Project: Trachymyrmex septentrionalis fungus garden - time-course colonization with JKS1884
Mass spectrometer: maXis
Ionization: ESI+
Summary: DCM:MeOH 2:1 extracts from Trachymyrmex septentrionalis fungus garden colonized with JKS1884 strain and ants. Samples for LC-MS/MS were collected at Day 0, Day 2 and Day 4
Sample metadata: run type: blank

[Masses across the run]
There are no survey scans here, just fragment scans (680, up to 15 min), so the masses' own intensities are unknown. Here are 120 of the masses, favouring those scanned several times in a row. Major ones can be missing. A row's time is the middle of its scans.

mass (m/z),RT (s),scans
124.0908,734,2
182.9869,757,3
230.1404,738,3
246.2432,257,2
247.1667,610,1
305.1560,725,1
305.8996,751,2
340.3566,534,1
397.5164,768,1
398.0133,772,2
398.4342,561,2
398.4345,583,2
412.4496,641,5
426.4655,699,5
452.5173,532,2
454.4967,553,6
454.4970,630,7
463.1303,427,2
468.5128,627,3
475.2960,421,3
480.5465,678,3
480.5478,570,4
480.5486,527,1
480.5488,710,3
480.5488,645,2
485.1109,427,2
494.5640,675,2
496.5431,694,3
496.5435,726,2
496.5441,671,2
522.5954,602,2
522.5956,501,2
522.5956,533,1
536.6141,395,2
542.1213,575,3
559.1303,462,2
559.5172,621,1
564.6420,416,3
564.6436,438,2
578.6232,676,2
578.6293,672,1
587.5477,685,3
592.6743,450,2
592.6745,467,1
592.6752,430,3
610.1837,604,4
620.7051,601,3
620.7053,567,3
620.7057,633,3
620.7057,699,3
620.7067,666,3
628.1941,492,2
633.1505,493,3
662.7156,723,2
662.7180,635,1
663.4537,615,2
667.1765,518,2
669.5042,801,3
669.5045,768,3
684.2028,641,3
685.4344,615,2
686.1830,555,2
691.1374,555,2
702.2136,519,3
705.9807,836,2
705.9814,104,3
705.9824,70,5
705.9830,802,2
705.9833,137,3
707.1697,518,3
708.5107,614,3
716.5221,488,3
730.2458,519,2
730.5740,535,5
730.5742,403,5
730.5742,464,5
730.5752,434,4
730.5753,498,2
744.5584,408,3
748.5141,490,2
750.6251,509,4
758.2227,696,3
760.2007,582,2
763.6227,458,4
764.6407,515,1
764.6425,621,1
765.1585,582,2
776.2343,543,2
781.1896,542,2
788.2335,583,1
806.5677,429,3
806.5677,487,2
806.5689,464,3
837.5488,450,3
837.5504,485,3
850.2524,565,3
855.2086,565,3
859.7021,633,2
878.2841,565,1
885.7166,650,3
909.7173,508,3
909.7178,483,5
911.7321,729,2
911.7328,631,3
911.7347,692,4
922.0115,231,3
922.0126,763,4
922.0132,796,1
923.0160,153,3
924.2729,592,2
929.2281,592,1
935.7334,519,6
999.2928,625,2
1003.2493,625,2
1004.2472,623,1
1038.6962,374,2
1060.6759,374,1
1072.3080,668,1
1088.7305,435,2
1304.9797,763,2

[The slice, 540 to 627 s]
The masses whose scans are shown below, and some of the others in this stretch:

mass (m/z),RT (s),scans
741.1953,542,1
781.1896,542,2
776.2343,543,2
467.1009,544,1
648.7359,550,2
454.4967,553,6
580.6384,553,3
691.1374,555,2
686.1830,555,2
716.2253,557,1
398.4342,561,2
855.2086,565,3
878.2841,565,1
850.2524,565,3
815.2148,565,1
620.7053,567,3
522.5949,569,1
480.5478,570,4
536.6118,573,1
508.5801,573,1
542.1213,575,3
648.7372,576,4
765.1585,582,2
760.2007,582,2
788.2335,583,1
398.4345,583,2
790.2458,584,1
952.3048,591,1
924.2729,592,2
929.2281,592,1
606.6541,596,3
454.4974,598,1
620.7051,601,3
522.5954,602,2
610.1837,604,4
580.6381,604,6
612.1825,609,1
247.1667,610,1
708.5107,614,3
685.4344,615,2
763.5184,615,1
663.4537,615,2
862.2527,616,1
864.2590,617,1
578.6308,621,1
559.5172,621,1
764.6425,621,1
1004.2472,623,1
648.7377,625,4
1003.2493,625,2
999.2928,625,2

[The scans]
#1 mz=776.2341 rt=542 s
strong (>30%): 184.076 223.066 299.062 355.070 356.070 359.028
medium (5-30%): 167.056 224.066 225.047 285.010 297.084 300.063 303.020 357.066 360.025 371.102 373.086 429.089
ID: Reads as siloxane background ion. Estimated probability 0.95.

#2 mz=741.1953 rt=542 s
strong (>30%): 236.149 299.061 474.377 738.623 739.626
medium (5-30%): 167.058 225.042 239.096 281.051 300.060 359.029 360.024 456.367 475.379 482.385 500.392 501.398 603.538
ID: Reads as siloxane background ion. Estimated probability 0.95.

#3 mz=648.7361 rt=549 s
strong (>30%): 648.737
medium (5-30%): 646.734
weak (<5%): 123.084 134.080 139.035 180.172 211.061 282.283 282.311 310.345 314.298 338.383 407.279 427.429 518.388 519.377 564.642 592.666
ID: Tentative composition C45H94N+.

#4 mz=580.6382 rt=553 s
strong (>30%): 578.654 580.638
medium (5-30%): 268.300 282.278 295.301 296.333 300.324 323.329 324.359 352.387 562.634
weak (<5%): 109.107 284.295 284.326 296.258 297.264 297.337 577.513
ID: Tentative composition C39H82NO+. This scan alone may not settle the call.

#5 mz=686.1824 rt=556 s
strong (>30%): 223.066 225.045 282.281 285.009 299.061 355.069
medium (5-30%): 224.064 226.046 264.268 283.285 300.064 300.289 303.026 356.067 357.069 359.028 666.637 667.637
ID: Reads as siloxane background ion. Estimated probability 0.95.

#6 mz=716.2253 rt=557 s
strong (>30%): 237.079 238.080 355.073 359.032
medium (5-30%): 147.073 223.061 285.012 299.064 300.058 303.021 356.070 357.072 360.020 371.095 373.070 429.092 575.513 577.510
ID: Reads as siloxane background ion. This scan alone may not settle the call. Estimated probability 0.93.

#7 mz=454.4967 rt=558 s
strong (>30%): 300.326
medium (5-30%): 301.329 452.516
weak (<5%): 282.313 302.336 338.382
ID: Tentative composition C30H64NO+. Estimated probability 0.81.
Peak formulas, by exact mass:
- 300.326: C19H42NO+

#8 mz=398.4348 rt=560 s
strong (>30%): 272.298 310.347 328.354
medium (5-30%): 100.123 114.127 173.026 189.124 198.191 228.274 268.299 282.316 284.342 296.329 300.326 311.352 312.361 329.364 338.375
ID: Tentative composition C26H56NO+. This scan alone may not settle the call.

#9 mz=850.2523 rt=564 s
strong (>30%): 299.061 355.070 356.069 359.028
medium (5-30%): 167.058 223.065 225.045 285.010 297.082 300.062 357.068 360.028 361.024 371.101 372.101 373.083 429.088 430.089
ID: Reads as siloxane background ion. Estimated probability 0.95.

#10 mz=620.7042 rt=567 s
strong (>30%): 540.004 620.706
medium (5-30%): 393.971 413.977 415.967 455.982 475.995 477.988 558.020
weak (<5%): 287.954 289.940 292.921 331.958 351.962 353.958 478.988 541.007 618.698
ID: Reads as inorganic or metal-containing ion. Estimated probability 0.80.

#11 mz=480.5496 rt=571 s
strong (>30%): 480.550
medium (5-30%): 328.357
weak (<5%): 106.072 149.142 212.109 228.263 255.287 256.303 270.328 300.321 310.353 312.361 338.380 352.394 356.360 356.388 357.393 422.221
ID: Tentative composition C33H70N+.

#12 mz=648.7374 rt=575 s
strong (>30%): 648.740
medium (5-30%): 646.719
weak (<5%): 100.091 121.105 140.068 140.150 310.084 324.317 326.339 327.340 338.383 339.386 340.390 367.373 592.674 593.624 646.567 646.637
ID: Tentative composition C45H94N+. This scan alone may not settle the call.

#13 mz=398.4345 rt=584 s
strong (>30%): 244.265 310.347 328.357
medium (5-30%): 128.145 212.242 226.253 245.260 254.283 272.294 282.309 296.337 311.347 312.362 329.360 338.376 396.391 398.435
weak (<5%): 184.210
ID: Tentative composition C26H56NO+. This scan alone may not settle the call. Estimated probability 0.78.
Peak formulas, by exact mass:
- 128.145: C8H18N+
- 226.253: C15H32N+
- 244.265: C15H34NO+
- 310.347: C21H44N+ (C5H12O lost)
- 328.357: C21H46NO+ (C5H10 lost)
- 398.435: precursor

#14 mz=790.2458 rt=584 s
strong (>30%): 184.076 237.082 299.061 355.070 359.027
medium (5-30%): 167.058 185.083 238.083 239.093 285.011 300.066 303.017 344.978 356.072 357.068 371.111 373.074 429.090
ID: Reads as siloxane background ion. Estimated probability 0.95.

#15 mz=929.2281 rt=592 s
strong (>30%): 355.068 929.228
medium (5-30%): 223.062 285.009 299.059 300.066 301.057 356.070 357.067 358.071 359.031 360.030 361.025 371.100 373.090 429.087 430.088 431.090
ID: Reads as siloxane background ion. Estimated probability 0.95.

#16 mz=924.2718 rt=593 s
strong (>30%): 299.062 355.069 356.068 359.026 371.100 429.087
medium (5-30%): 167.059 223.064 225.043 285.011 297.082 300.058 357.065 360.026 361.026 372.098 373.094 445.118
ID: Reads as siloxane background ion. Estimated probability 0.95.

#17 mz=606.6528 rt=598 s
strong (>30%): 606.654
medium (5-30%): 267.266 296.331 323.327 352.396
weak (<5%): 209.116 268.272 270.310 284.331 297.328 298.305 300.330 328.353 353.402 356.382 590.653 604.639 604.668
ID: Reads as siloxane background ion. This scan alone may not settle the call. Estimated probability 0.93.

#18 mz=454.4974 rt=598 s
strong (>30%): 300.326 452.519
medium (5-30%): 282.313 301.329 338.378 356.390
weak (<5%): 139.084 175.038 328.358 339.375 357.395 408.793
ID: Tentative composition C30H64NO+. Estimated probability 0.81.
Peak formulas, by exact mass:
- 300.326: C19H42NO+
- 338.378: C23H48N+
- 356.390: C23H50NO+ (C7H14 lost)

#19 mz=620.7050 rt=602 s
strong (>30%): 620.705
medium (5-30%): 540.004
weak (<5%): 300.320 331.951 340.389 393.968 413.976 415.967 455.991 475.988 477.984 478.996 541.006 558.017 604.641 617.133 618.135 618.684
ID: Reads as inorganic or metal-containing ion. Estimated probability 0.80.

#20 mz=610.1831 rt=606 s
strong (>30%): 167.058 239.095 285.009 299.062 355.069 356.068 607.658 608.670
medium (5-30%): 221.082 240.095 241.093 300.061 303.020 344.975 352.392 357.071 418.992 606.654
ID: Reads as siloxane background ion. This scan alone may not settle the call. Estimated probability 0.93.

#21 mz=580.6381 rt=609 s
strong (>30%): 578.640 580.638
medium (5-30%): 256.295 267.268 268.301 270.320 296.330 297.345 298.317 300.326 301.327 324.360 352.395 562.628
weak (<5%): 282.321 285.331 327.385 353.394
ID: Tentative composition C39H82NO+.

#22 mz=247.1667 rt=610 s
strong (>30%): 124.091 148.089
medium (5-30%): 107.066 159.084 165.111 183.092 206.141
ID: Tentative composition C12H19N6+. This scan alone may not settle the call. Much of the strong signal is not assigned to this ion.

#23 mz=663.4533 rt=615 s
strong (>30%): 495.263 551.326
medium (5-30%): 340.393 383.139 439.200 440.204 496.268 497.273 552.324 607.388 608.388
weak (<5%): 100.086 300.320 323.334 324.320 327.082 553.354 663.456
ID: Tentative composition C42H64O4P+. Another ion of the same compound would help confirm this.

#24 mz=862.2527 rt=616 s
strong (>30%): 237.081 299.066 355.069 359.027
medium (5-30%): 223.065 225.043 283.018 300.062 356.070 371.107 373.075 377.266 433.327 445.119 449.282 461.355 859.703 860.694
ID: Reads as siloxane background ion. This scan alone may not settle the call. Estimated probability 0.93.

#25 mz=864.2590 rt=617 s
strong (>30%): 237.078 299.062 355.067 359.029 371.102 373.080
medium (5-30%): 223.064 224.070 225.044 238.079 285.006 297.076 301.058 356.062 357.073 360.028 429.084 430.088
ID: Reads as siloxane background ion. Estimated probability 0.95.

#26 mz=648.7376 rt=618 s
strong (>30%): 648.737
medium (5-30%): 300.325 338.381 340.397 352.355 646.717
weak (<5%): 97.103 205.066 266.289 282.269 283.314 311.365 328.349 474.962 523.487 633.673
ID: Tentative composition C45H94N+.

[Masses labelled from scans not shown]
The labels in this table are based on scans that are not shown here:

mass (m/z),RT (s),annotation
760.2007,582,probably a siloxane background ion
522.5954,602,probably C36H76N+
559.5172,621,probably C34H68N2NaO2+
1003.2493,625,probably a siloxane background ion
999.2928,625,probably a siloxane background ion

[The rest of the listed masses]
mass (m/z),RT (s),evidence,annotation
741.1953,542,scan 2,probably a siloxane background ion
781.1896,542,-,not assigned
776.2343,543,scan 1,probably a siloxane background ion
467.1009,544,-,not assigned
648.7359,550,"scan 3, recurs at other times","tentatively C45H94N+ (perhaps background, or a peak's tail)"
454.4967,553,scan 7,tentatively C30H64NO+
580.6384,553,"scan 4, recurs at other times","tentatively C39H82NO+ (perhaps background, or a peak's tail)"
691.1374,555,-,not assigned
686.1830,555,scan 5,probably a siloxane background ion
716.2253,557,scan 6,probably a siloxane background ion
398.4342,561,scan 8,tentatively C26H56NO+
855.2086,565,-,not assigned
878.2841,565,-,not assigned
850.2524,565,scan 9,probably a siloxane background ion
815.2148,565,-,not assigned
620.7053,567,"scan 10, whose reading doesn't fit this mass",not assigned
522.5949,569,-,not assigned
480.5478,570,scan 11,tentatively C33H70N+
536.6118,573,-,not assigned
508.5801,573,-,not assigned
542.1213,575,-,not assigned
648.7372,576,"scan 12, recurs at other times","tentatively C45H94N+ (perhaps background, or a peak's tail)"
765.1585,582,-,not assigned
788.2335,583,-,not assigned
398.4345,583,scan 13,tentatively C26H56NO+
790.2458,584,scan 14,probably a siloxane background ion
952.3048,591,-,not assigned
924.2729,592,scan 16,probably a siloxane background ion
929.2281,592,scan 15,probably a siloxane background ion
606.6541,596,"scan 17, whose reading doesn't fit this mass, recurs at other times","not assigned (perhaps background, or a peak's tail)"
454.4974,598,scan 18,tentatively C30H64NO+
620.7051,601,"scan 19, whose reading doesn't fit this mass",not assigned
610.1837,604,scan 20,probably a siloxane background ion
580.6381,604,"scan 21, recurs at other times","tentatively C39H82NO+ (perhaps background, or a peak's tail)"
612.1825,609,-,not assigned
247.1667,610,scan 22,tentatively C12H19N6+ (the spectrum may be mixed)
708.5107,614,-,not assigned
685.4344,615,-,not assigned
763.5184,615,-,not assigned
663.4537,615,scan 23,tentatively C42H64O4P+
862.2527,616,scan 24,probably a siloxane background ion
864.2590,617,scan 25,probably a siloxane background ion
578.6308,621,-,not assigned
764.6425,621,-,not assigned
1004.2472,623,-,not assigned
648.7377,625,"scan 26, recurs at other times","tentatively C45H94N+ (perhaps background, or a peak's tail)"